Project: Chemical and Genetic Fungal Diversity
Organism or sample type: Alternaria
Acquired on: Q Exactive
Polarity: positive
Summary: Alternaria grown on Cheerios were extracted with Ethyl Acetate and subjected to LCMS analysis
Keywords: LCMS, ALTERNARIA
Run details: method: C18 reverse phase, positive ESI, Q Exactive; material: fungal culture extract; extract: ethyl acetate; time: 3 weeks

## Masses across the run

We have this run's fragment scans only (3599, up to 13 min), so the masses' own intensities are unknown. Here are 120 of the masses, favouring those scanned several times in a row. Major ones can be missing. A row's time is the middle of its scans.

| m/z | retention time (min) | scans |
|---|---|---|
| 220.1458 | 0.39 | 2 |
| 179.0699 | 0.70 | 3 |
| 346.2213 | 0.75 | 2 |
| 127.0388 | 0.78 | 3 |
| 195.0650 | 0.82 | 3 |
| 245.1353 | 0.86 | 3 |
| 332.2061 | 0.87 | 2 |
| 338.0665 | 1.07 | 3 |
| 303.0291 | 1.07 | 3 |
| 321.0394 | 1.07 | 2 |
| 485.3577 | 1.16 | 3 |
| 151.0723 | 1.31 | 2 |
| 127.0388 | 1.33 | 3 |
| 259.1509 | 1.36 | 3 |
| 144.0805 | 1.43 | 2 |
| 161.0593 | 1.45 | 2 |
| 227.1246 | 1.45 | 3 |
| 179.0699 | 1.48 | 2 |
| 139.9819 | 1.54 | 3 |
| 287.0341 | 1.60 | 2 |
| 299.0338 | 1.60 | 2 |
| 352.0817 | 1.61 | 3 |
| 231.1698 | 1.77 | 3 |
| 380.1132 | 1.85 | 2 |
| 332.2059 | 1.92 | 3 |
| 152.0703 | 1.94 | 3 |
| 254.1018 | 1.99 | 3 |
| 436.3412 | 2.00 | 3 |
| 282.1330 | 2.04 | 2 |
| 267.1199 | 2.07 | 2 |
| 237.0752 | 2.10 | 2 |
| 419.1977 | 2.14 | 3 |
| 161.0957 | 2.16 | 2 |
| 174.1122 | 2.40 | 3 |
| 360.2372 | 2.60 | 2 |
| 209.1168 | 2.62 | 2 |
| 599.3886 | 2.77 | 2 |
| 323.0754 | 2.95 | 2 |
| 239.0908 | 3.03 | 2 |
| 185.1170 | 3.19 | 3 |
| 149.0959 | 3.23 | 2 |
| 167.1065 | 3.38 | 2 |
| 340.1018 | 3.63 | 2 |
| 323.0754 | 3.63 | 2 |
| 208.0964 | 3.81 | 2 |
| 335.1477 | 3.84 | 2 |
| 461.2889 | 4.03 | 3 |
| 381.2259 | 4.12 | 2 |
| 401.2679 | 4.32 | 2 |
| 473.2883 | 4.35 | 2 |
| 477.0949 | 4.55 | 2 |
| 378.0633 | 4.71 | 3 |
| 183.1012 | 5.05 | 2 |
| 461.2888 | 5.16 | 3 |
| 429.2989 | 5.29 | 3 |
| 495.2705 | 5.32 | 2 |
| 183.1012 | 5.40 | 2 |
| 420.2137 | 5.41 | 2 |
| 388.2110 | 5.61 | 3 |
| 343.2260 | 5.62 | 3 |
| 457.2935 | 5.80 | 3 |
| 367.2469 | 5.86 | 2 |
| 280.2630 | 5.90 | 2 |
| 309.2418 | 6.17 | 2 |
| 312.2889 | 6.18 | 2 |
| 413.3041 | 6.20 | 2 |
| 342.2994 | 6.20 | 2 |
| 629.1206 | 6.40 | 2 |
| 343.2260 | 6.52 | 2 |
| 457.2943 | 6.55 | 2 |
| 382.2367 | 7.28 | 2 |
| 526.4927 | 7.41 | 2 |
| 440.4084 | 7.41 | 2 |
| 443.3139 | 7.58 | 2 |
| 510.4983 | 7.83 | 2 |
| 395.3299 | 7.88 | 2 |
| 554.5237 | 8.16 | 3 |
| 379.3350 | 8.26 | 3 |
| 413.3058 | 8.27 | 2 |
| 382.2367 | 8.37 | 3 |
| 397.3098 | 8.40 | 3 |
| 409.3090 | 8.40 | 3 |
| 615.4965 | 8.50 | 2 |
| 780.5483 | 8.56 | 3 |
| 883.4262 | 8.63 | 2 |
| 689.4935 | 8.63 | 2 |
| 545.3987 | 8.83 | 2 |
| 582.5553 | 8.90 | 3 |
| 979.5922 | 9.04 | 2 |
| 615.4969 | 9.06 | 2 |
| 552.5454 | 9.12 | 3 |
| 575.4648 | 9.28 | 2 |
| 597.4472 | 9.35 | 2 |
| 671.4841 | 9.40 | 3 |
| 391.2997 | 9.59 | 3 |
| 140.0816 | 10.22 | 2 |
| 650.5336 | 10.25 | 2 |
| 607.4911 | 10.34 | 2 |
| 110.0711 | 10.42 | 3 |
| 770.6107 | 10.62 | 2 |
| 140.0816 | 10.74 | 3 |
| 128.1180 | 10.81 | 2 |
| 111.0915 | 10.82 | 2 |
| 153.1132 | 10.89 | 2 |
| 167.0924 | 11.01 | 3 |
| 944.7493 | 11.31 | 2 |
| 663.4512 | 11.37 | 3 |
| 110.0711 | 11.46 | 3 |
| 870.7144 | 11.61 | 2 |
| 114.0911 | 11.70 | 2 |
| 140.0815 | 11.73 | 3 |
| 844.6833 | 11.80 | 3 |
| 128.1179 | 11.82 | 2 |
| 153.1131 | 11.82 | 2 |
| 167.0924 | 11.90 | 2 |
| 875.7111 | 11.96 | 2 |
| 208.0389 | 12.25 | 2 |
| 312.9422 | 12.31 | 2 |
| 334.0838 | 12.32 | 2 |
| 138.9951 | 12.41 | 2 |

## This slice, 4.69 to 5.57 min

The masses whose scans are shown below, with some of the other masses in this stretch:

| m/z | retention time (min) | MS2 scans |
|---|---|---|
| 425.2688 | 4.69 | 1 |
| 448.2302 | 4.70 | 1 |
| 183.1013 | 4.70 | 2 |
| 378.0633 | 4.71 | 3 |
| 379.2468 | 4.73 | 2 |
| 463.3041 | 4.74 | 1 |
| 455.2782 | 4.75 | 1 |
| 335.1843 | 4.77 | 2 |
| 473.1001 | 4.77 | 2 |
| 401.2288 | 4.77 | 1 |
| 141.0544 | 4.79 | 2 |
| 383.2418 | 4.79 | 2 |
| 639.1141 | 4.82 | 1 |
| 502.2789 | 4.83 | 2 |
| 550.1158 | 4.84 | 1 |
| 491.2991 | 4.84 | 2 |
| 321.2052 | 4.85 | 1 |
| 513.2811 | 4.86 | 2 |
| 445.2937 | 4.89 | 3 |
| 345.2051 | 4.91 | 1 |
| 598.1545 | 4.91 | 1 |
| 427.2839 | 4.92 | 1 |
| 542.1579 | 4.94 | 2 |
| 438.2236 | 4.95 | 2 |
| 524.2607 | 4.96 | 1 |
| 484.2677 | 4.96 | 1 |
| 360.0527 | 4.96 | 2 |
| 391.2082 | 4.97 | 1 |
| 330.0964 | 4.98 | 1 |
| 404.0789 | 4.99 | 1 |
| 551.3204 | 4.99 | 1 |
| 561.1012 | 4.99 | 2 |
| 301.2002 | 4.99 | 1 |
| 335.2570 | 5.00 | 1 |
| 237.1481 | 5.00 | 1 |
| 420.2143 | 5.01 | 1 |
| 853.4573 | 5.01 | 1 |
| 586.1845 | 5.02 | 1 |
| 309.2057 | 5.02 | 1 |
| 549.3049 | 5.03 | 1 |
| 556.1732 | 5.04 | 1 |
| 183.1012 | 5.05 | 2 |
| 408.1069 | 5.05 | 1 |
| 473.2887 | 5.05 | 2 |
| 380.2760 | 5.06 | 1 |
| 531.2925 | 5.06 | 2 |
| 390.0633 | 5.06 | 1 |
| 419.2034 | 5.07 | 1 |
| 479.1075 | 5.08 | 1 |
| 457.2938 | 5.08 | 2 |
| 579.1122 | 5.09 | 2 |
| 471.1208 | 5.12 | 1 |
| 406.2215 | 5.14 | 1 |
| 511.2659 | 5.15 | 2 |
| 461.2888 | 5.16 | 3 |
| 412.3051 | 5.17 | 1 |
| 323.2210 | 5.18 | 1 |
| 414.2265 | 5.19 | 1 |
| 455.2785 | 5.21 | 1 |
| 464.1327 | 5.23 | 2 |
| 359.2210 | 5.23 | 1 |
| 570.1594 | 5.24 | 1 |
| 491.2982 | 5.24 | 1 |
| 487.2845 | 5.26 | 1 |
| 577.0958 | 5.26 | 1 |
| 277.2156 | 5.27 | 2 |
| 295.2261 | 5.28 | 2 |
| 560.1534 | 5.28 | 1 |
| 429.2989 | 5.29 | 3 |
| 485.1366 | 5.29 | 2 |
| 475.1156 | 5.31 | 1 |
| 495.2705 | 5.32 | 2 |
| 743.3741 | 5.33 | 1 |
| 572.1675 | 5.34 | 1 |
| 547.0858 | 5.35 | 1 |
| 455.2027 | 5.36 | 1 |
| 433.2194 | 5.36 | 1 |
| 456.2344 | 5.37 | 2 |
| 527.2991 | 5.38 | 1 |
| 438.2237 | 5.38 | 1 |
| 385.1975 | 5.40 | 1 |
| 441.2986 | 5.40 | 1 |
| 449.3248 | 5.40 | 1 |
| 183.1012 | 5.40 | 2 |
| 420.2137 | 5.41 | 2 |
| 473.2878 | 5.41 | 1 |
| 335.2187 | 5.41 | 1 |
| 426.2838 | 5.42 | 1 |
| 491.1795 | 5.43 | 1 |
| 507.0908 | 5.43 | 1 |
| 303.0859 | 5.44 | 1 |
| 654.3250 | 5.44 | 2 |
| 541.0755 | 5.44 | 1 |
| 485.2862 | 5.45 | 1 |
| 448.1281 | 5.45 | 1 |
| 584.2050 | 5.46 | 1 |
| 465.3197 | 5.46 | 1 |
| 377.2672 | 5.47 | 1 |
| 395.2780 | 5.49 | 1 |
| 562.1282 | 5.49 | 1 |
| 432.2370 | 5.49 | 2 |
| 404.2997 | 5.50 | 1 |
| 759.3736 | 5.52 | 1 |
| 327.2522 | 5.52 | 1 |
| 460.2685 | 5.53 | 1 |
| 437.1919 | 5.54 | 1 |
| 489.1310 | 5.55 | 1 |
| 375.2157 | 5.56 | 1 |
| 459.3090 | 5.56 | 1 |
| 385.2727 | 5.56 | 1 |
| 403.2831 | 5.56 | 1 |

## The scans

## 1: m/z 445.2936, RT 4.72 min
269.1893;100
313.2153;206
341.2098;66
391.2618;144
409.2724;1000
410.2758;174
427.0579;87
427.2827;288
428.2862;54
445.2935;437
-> The ion is C27H41O5+.
Peak assignments: m/z 269.1893 C19H25O+; m/z 313.2153 C21H29O2+; m/z 341.2098 C22H29O3+; m/z 391.2618 C27H35O2+ (loss of 3 H2O); m/z 409.2724 C27H37O3+ (loss of 2 H2O); m/z 427.2827 C27H39O4+ (loss of H2O); m/z 445.2935 C27H41O5+ (precursor)

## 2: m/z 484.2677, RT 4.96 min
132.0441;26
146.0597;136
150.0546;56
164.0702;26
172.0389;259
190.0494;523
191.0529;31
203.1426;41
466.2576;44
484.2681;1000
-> The ion is C28H38NO6+.
Peak assignments: m/z 132.0441 C8H6NO+; m/z 146.0597 C9H8NO+; m/z 150.0546 C8H8NO2+; m/z 164.0702 C9H10NO2+; m/z 172.0389 C10H6NO2+; m/z 190.0494 C10H8NO3+; m/z 203.1426 C14H19O+; m/z 466.2576 C28H36NO5+ (loss of H2O); m/z 484.2681 C28H38NO6+ (precursor)

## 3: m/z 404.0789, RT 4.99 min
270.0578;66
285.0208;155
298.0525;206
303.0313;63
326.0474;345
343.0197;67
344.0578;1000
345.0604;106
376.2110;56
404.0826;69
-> Neutral losses: C2H4O2 to 344.0578. Ranked ion formulas (unconfirmed): C19H18NO7S+ 0.79. If C19H18NO7S+: fragments: 344.0578 C17H14NO5S+, 326.0474 C17H12NO4S+, 303.0313 C15H11O5S+, 298.0525 C16H12NO3S+, 285.0208 C15H9O4S+, 270.0578 C15H12NO2S+.

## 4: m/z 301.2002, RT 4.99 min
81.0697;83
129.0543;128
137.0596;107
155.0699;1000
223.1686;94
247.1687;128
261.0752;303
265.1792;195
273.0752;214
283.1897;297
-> Best ion formula, uncertain: C16H29O5+.
Ranked candidates for C16H28O5 [M+H]+: CCCCCCC(O)C1CC=CC(O)C(O)CCC(=O)O1 11%; Berkeleylactone F, CC1OC(=O)C=CC(O)C(O)CCCCCCCCC1O 9%; other 80%
Peak assignments: m/z 81.0697 C6H9+; m/z 129.0543 C6H9O3+; m/z 137.0596 C8H9O2+; m/z 155.0699 C8H11O3+; m/z 223.1686 C14H23O2+ (loss of C2H6O3); m/z 247.1687 C16H23O2+ (loss of 3 H2O); m/z 265.1792 C16H25O3+ (loss of 2 H2O); m/z 283.1897 C16H27O4+ (loss of H2O)

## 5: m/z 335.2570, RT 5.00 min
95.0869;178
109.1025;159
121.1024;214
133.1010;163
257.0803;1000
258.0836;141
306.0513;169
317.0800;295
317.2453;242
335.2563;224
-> The ion is C21H35O3+.

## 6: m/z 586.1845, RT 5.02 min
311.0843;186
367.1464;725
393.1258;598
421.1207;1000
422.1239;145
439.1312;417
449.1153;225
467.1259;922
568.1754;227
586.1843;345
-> Neutral losses: H2O to 568.1754. Ranked ion formulas (unconfirmed): C28H32N3O9S+ 0.13.

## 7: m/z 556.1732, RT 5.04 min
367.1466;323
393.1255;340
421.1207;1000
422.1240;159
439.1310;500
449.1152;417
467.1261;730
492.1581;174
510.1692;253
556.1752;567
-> Neutral losses: CH2O2 to 510.1692, CH2O2 + H2O to 492.1581. Ranked ion formulas (unconfirmed): C27H30N3O8S+ 0.34.

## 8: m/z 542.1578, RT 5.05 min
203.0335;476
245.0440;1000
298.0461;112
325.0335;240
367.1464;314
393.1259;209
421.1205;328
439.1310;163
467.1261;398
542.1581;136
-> Neutral losses: C2H5NO2 to 467.1261. Ranked ion formulas (unconfirmed): C26H28N3O8S+ 0.53; C20H29N3NaO13+ 0.12. If right, neutral C26H27N3O8S, [M+H]+. If C26H28N3O8S+: assigned product ions: 467.1261 C24H23N2O6S+, 439.1310 C23H23N2O5S+, 421.1205 C23H21N2O4S+, 393.1259 C22H21N2O3S+, 367.1464 C21H23N2O2S+, 325.0335 C17H9O7+.

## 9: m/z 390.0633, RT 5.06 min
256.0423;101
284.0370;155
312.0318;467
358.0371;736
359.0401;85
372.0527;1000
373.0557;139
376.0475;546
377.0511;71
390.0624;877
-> Likely formula C18H15NO7S ([M+H]+, ion C18H16NO7S+).
Peak assignments: m/z 256.0423 C14H10NO2S+; m/z 284.0370 C15H10NO3S+; m/z 312.0318 C16H10NO4S+ (loss of C2H6O3); m/z 358.0371 C17H12NO6S+ (loss of CH4O); m/z 372.0527 C18H14NO6S+ (loss of H2O); m/z 376.0475 C17H14NO7S+ (loss of CH2); m/z 390.0624 C18H16NO7S+ (precursor)

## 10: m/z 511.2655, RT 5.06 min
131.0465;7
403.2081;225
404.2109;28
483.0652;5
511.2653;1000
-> The ion is C28H40NaO7+.
Ranked candidates for C28H40O7 [M+Na]+: Hydrocortisone buteprate, CCCC(=O)OC1(C(=O)COC(=O)CC)CCC2C3CCC4=CC(=O)CCC4(C)C3C(O)CC21C 34%; other 66%
Peak assignments: m/z 403.2081 C21H32NaO6+; m/z 511.2653 C28H40NaO7+ (precursor)

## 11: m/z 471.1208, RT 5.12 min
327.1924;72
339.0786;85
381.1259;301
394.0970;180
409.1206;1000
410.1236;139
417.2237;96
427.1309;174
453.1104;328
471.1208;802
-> Neutral losses: H2O to 453.1104, CO2 to 427.1309. Ranked ion formulas (unconfirmed): C23H23N2O7S+ 0.85. If right, neutral C23H22N2O7S, [M+H]+. If C23H23N2O7S+: fragments: 453.1104 C23H21N2O6S+, 427.1309 C22H23N2O5S+, 409.1206 C22H21N2O4S+, 381.1259 C21H21N2O3S+, 339.0786 C18H15N2O3S+.

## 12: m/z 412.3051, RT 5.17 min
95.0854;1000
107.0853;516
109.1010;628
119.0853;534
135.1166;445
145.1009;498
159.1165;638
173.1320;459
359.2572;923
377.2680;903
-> The ion is C23H42NO5+.
Peak assignments: m/z 95.0854 C7H11+; m/z 107.0853 C8H11+; m/z 109.1010 C8H13+; m/z 119.0853 C9H11+; m/z 135.1166 C10H15+; m/z 145.1009 C11H13+; m/z 159.1165 C12H15+; m/z 173.1320 C13H17+; m/z 359.2572 C23H35O3+ (loss of 2 H2O + NH3); m/z 377.2680 C23H37O4+ (loss of H2O + NH3)

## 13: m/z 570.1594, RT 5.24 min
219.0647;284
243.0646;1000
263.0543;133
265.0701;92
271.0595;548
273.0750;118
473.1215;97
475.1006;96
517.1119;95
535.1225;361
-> Likely formula C28H24O12 ([M+NH4]+, ion C28H28NO12+).
Peak assignments: m/z 219.0647 C12H11O4+; m/z 243.0646 C14H11O4+; m/z 263.0543 C13H11O6+; m/z 265.0701 C13H13O6+; m/z 271.0595 C15H11O5+; m/z 273.0750 C15H13O5+; m/z 473.1215 C27H21O8+; m/z 475.1006 C26H19O9+; m/z 517.1119 C28H21O10+ (loss of 2 H2O + NH3); m/z 535.1225 C28H23O11+ (loss of H2O + NH3)

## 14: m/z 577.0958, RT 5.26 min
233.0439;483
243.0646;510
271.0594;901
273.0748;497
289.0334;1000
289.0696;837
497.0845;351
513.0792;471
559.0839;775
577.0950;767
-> Likely formula C29H20O13 ([M+H]+, ion C29H21O13+).
Peak assignments: m/z 233.0439 C12H9O5+; m/z 243.0646 C14H11O4+; m/z 271.0594 C15H11O5+; m/z 273.0748 C15H13O5+; m/z 289.0334 C14H9O7+; m/z 289.0696 C15H13O6+; m/z 497.0845 C28H17O9+ (loss of CH4O4); m/z 513.0792 C28H17O10+ (loss of CH2O2 + H2O); m/z 577.0950 C29H21O13+ (precursor)

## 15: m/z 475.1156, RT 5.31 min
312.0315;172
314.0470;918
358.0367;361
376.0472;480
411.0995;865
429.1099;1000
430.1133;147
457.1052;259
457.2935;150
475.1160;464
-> Neutral losses: H2O to 457.1052, CH2O2 to 429.1099, CH2O2 + H2O to 411.0995. Ranked ion formulas (unconfirmed): C22H23N2O8S+ 0.82. If right, neutral C22H22N2O8S, [M+H]+. If C22H23N2O8S+: assigned ions: 457.1052 C22H21N2O7S+, 429.1099 C21H21N2O6S+, 411.0995 C21H19N2O5S+, 376.0472 C17H14NO7S+, 358.0367 C17H12NO6S+, 314.0470 C16H12NO4S+, 312.0315 C16H10NO4S+.

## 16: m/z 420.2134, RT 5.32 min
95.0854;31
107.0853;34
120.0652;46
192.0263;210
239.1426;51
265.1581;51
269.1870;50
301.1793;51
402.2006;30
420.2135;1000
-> Likely formula C24H31NO4 ([M+Na]+, ion C24H31NNaO4+). This scan alone may not settle the call.
Peak assignments: m/z 95.0854 C7H11+; m/z 107.0853 C8H11+; m/z 120.0652 C4H10NO3+; m/z 192.0263 C7H7NNaO4+; m/z 239.1426 C17H19O+; m/z 265.1581 C19H21O+; m/z 269.1870 C17H26NaO+; m/z 301.1793 C19H25O3+; m/z 420.2135 C24H31NNaO4+ (precursor)

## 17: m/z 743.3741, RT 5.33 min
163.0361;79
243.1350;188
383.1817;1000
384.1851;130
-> Best ion formula, uncertain: C42H56NaO10+. Likely class: Naphthopyrans.
Peak assignments: m/z 163.0361 C7H8NaO3+; m/z 243.1350 C14H20NaO2+; m/z 383.1817 C21H28NaO5+

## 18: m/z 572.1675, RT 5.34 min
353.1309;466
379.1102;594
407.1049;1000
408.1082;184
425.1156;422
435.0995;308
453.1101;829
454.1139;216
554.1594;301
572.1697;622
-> C25H24F2N7O7+ fits the precursor's mass; [M+H]+ of C25H23F2N7O7. Structure not assigned.
Peak assignments: m/z 554.1594 C25H22F2N7O6+ (loss of H2O); m/z 572.1697 C25H24F2N7O7+ (precursor)

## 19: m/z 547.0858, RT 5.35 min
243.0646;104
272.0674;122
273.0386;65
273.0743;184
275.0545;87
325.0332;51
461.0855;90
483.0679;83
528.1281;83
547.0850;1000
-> Likely formula C28H18O12 ([M+H]+, ion C28H19O12+).
Peak assignments: m/z 243.0646 C14H11O4+; m/z 272.0674 C15H12O5+•; m/z 273.0386 C14H9O6+; m/z 275.0545 C14H11O6+; m/z 325.0332 C17H9O7+; m/z 461.0855 C25H17O9+ (loss of C3H2O3); m/z 547.0850 C28H19O12+ (precursor)

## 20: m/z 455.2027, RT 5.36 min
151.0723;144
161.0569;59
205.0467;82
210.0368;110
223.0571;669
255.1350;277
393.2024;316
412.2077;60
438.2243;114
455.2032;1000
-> Likely formula C24H32O7 ([M+Na]+, ion C24H32NaO7+).
Peak assignments: m/z 151.0723 C7H12NaO2+; m/z 161.0569 C8H10NaO2+; m/z 205.0467 C9H10NaO4+; m/z 223.0571 C9H12NaO5+; m/z 255.1350 C15H20NaO2+; m/z 393.2024 C23H30NaO4+ (loss of CH2O3); m/z 455.2032 C24H32NaO7+ (precursor)

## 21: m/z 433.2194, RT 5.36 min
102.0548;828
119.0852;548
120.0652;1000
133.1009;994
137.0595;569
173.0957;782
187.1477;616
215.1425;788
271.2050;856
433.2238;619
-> Comes out with scan 20, and together they fit one molecule, C24H32O7, as [M+Na]+ there and [M+H]+ here. Without that clue: By mass alone: 137.0595 C8H9O2+, 133.1009 C10H13+, 120.0652 C4H10NO3+, 119.0852 C9H11+, 102.0548 C4H8NO2+.

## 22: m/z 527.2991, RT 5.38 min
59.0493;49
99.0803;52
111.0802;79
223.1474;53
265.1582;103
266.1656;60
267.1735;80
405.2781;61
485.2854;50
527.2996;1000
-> Ranked ion formulas (unconfirmed): C31H43O7+ 0.75. If C31H43O7+: assigned ions: 405.2781 C28H37O2+, 267.1735 C19H23O+, 265.1582 C19H21O+, 223.1474 C17H19+, 111.0802 C7H11O+, 99.0803 C6H11O+, 59.0493 C3H7O+.

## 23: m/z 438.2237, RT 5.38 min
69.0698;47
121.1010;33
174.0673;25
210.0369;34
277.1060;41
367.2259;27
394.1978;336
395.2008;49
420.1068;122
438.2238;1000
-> Likely formula C24H33NO5 ([M+Na]+, ion C24H33NNaO5+).
Peak assignments: m/z 69.0698 C5H9+; m/z 210.0369 C7H9NNaO5+; m/z 277.1060 C15H17O5+; m/z 367.2259 C24H31O3+ (loss of H2NNaO2); m/z 394.1978 C22H29NNaO4+ (loss of C2H4O); m/z 438.2238 C24H33NNaO5+ (precursor)

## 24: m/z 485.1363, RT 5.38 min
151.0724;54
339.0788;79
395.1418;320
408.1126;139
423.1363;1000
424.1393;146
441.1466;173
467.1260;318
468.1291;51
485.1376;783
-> Neutral losses: H2O to 467.1260, CO2 to 441.1466.

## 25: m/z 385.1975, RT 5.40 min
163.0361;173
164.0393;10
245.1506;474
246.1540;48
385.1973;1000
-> Likely formula C21H30O5 ([M+Na]+, ion C21H30NaO5+).
Ranked candidates for C21H30O5 [M+Na]+: Talarolutin A, CC1CC(=O)C2=C(O1)OC1(C)CCC3C(C)(C)C(O)CC(=O)C3(C)C1C2 6%; CC1CC(=O)C2=C(O1)OC1(C)CCC3(O)C(C)(C)CCC(=O)C3(C)C1C2 4%; other 90%
Peak assignments: m/z 163.0361 C7H8NaO3+; m/z 245.1506 C14H22NaO2+; m/z 385.1973 C21H30NaO5+ (precursor)

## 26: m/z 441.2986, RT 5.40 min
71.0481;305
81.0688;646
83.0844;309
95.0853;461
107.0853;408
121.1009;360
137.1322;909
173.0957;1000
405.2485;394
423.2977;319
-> Best ion formula, uncertain: C28H41O4+.
Peak assignments: m/z 71.0481 C4H7O+; m/z 81.0688 C6H9+; m/z 83.0844 C6H11+; m/z 95.0853 C7H11+; m/z 107.0853 C8H11+; m/z 137.1322 C10H17+; m/z 173.0957 C12H13O+

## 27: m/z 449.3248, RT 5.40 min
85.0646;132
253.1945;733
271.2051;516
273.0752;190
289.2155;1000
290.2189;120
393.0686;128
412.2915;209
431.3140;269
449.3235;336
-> Likely formula C27H44O5 ([M+H]+, ion C27H45O5+). This scan alone may not settle the call.
Peak assignments: m/z 85.0646 C5H9O+; m/z 271.2051 C19H27O+; m/z 289.2155 C19H29O2+; m/z 431.3140 C27H43O4+ (loss of H2O); m/z 449.3235 C27H45O5+ (precursor)

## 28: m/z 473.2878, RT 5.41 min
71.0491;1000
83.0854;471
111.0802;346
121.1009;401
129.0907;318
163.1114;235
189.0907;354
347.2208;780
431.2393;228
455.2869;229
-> Best ion formula, uncertain: C28H41O6+.
Peak assignments: m/z 71.0491 C4H7O+; m/z 83.0854 C6H11+; m/z 111.0802 C7H11O+; m/z 129.0907 C7H13O2+; m/z 163.1114 C11H15O+; m/z 189.0907 C12H13O2+; m/z 347.2208 C21H31O4+

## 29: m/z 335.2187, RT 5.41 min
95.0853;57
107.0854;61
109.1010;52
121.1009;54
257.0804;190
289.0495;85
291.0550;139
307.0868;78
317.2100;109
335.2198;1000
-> Likely formula C18H32O4 ([M+Na]+, ion C18H32NaO4+). This scan alone may not settle the call.
Peak assignments: m/z 95.0853 C7H11+; m/z 107.0854 C8H11+; m/z 109.1010 C8H13+; m/z 335.2198 C18H32NaO4+ (precursor)

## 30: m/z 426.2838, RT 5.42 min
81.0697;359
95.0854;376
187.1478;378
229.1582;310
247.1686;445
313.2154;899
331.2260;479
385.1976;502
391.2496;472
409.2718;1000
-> Best ion formula, uncertain: C23H40NO6+.
Peak assignments: m/z 81.0697 C6H9+; m/z 95.0854 C7H11+; m/z 187.1478 C14H19+; m/z 229.1582 C16H21O+; m/z 247.1686 C16H23O2+; m/z 313.2154 C21H29O2+; m/z 331.2260 C21H31O3+

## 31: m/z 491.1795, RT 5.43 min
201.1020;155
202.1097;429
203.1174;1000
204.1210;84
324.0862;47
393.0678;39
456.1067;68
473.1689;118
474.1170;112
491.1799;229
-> Neutral losses: H2O to 473.1689. Ranked ion formulas (unconfirmed): C27H27N2O7+ 0.54. If right, neutral C27H26N2O7, [M+H]+. If C27H27N2O7+: fragment formulas: 473.1689 C27H25N2O6+, 324.0862 C18H14NO5+, 203.1174 C12H15N2O+, 201.1020 C12H13N2O+.

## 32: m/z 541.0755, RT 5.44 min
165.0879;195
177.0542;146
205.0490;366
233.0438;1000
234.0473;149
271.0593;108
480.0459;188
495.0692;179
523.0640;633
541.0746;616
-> Likely formula C29H16O11 ([M+H]+, ion C29H17O11+).

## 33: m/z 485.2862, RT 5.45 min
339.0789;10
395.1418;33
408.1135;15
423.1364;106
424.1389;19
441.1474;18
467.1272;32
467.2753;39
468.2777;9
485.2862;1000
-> The ion is C27H42NaO6+. This scan alone may not settle the call.

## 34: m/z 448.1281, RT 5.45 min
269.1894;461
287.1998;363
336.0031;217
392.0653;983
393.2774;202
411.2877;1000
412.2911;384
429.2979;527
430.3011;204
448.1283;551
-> Neutral losses: C4H8 to 392.0653.

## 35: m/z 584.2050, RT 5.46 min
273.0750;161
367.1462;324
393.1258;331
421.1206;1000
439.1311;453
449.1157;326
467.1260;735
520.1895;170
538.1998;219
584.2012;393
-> Neutral losses: CH2O2 to 538.1998, CH2O2 + H2O to 520.1895. Ranked ion formulas (unconfirmed): C29H34N3O8S+ 0.64. If right, neutral C29H33N3O8S, [M+H]+. If C29H34N3O8S+: assigned product ions: 538.1998 C28H32N3O6S+, 520.1895 C28H30N3O5S+, 467.1260 C24H23N2O6S+, 449.1157 C24H21N2O5S+, 439.1311 C23H23N2O5S+, 421.1206 C23H21N2O4S+, 393.1258 C22H21N2O3S+, 367.1462 C21H23N2O2S+.

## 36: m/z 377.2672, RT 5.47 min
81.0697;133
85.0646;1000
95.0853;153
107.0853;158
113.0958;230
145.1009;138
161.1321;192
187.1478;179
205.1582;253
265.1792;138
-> The ion is C23H37O4+.
Peak assignments: m/z 81.0697 C6H9+; m/z 85.0646 C5H9O+; m/z 95.0853 C7H11+; m/z 107.0853 C8H11+; m/z 113.0958 C7H13O+; m/z 145.1009 C11H13+; m/z 161.1321 C12H17+; m/z 187.1478 C14H19+; m/z 205.1582 C14H21O+; m/z 265.1792 C16H25O3+

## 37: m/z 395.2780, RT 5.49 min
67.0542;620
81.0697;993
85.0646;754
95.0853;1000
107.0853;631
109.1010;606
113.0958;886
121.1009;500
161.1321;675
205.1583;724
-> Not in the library, but it fragments like MG 18:3 offset by +42.0106 = +C2H2O. Ion C23H39O5+, neutral C23H38O5. Most simply an acetyl group added, position undetermined. The link is tentative.
Peak assignments: m/z 67.0542 C5H7+; m/z 81.0697 C6H9+; m/z 85.0646 C5H9O+; m/z 95.0853 C7H11+; m/z 107.0853 C8H11+; m/z 109.1010 C8H13+; m/z 161.1321 C12H17+; m/z 205.1583 C14H21O+

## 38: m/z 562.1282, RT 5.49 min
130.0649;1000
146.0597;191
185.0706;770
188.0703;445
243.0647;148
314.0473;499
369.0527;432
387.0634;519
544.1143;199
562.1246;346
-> C26H18F2N7O6+ fits the precursor's mass; [M+H]+ of C26H17F2N7O6. Structure not assigned.
Peak assignments: m/z 130.0649 C9H8N+; m/z 146.0597 C9H8NO+; m/z 185.0706 C11H9N2O+; m/z 562.1246 C26H18F2N7O6+ (precursor)

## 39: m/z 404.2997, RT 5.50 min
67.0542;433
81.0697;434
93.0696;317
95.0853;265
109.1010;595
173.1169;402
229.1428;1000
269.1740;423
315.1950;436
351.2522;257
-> Likely formula C21H38O6 ([M+NH4]+, ion C21H42NO6+).
Peak assignments: m/z 67.0542 C5H7+; m/z 81.0697 C6H9+; m/z 93.0696 C7H9+; m/z 95.0853 C7H11+; m/z 109.1010 C8H13+; m/z 173.1169 C9H17O3+; m/z 229.1428 C12H21O4+; m/z 351.2522 C21H35O4+ (loss of 2 H2O + NH3)

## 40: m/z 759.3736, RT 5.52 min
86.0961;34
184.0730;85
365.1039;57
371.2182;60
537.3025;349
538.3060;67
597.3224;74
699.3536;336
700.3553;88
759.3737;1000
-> Neutral losses: C2H4O2 to 699.3536, C6H10O5 to 597.3224. By mass alone: 86.0961 C5H12N+.

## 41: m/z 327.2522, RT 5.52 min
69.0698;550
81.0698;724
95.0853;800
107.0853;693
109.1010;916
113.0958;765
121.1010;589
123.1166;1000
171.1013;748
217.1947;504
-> Likely formula C19H34O4 ([M+H]+, ion C19H35O4+).
Peak assignments: m/z 69.0698 C5H9+; m/z 81.0698 C6H9+; m/z 95.0853 C7H11+; m/z 107.0853 C8H11+; m/z 109.1010 C8H13+; m/z 113.0958 C7H13O+; m/z 123.1166 C9H15+; m/z 171.1013 C9H15O3+; m/z 217.1947 C16H25+

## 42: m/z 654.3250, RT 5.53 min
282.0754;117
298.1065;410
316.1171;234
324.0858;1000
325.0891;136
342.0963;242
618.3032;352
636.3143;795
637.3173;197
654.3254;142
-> Likely formula C36H47NO10 ([M+H]+, ion C36H48NO10+). Likely class: Naphthalenes.
Peak assignments: m/z 282.0754 C16H12NO4+; m/z 298.1065 C17H16NO4+; m/z 316.1171 C17H18NO5+; m/z 324.0858 C18H14NO5+; m/z 342.0963 C18H16NO6+; m/z 618.3032 C36H44NO8+ (loss of 2 H2O); m/z 636.3143 C36H46NO9+ (loss of H2O); m/z 654.3254 C36H48NO10+ (precursor)

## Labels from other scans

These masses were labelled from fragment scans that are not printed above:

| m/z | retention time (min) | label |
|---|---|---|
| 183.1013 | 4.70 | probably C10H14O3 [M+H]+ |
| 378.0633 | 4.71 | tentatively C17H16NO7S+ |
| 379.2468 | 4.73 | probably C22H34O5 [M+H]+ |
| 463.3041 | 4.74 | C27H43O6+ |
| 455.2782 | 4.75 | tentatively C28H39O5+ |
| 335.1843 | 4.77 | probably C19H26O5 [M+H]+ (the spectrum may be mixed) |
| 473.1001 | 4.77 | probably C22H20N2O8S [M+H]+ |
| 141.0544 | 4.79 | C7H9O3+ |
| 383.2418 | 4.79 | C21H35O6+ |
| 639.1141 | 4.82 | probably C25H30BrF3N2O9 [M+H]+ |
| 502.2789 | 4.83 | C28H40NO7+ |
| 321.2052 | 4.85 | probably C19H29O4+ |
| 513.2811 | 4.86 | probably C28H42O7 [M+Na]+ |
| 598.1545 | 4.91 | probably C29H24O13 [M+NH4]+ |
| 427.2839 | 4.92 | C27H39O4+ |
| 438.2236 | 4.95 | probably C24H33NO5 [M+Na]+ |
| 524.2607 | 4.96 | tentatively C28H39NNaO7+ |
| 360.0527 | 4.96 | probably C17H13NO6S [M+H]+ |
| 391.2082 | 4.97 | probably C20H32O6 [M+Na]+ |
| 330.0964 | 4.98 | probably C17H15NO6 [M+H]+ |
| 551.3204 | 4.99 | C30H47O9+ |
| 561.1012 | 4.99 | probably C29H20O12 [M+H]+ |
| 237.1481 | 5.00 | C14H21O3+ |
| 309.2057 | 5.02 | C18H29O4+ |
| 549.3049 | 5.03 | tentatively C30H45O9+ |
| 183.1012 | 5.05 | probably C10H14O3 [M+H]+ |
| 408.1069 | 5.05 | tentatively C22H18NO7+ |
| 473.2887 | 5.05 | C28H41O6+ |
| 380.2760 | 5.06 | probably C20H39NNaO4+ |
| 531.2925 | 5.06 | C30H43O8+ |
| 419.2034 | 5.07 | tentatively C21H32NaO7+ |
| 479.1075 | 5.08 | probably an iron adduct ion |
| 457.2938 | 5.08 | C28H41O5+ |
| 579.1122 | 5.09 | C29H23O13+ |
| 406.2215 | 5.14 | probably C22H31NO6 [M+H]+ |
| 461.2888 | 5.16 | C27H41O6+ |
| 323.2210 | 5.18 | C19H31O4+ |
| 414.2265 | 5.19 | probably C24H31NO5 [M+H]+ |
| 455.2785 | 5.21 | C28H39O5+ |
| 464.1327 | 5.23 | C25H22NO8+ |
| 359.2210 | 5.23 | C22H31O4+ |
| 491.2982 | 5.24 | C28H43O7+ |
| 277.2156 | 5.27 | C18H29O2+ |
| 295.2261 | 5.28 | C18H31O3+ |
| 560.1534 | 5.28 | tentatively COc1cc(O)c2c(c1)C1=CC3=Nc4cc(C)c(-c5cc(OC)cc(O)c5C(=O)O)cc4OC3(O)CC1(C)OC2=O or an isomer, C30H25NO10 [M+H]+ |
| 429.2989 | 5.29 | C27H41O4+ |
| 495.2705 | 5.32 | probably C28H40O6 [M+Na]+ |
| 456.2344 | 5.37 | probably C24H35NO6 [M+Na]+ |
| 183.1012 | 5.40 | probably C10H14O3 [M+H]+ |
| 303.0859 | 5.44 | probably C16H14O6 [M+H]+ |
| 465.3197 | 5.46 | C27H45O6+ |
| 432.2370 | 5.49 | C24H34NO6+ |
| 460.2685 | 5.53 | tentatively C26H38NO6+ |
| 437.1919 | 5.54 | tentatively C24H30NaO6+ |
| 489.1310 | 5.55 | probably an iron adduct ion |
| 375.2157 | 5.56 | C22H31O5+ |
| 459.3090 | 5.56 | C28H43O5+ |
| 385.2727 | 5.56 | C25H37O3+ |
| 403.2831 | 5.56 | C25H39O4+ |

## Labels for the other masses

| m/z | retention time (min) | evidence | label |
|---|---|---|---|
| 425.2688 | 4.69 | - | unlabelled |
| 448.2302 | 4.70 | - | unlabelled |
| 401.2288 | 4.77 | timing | probably [M+Na]+ of the molecule that gives 379.2468 (C22H34O5) |
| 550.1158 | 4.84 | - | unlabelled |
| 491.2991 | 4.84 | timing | probably [M+H]+ of the molecule that gives 513.2811 (C28H42O7) |
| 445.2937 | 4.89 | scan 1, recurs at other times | C27H41O5+ (perhaps background, or a peak's tail) |
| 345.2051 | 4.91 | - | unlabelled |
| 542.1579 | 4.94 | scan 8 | unlabelled |
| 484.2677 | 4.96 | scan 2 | C28H38NO6+ |
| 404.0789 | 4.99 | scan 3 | unlabelled |
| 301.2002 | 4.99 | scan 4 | tentatively C16H29O5+ |
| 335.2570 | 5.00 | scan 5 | probably C21H35O3+ |
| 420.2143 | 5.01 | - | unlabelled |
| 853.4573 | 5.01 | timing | probably [2M+Na]+ of the molecule that gives 438.2236 (C24H33NO5) |
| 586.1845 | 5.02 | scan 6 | unlabelled |
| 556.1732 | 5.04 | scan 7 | unlabelled |
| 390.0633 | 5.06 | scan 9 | probably C18H15NO7S [M+H]+ |
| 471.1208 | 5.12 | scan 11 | unlabelled |
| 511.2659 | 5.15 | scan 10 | C28H40NaO7+ |
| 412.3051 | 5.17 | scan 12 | C23H42NO5+ |
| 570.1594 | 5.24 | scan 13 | probably C28H24O12 [M+NH4]+ |
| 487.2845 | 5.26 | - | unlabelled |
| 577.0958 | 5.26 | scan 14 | probably C29H20O13 [M+H]+ |
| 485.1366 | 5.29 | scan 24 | unlabelled |
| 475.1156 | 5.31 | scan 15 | unlabelled |
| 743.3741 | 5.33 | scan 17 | tentatively C42H56NaO10+ |
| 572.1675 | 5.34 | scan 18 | probably C25H23F2N7O7 [M+H]+ |
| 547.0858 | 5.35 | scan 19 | probably C28H18O12 [M+H]+ |
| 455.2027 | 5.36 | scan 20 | probably C24H32O7 [M+Na]+ |
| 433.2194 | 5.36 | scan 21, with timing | probably [M+H]+ of the molecule that gives 455.2027 (C24H32O7) |
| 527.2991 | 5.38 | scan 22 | unlabelled |
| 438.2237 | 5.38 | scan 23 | probably C24H33NO5 [M+Na]+ |
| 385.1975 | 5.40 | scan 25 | probably C21H30O5 [M+Na]+ |
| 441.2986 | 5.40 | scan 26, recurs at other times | tentatively C28H41O4+ (perhaps background, or a peak's tail) |
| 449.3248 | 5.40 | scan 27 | probably C27H44O5 [M+H]+ |
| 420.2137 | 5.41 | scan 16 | probably C24H31NO4 [M+Na]+ |
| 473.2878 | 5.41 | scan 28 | tentatively C28H41O6+ |
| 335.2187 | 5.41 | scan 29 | probably C18H32O4 [M+Na]+ |
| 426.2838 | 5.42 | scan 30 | tentatively C23H40NO6+ |
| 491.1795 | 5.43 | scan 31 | unlabelled |
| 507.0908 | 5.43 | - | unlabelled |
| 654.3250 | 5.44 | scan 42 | probably C36H47NO10 [M+H]+ |
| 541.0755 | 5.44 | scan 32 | probably C29H16O11 [M+H]+ |
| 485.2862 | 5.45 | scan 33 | probably C27H42NaO6+ |
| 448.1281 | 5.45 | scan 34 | unlabelled |
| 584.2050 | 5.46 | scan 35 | unlabelled |
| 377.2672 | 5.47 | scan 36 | C23H37O4+ |
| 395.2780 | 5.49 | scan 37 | C23H39O5+ |
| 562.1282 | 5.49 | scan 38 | probably C26H17F2N7O6 [M+H]+ |
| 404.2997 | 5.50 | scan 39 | probably C21H38O6 [M+NH4]+ |
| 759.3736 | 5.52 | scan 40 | unlabelled |
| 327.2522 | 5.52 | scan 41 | probably C19H34O4 [M+H]+ |

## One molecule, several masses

- At 4.73 min, 2 masses probably come from one molecule, C22H34O5: 379.2468 [M+H]+ and 401.2288 [M+Na]+.
- At 4.86 min, 2 masses probably come from one molecule, C28H42O7: 513.2811 [M+Na]+ and 491.2991 [M+H]+.
- At 4.95 min, 2 masses probably come from one molecule, C24H33NO5: 438.2236 [M+Na]+ and 853.4573 [2M+Na]+.
- At 5.36 min, 2 masses probably come from one molecule, C24H32O7: 455.2027 [M+Na]+ and 433.2194 [M+H]+.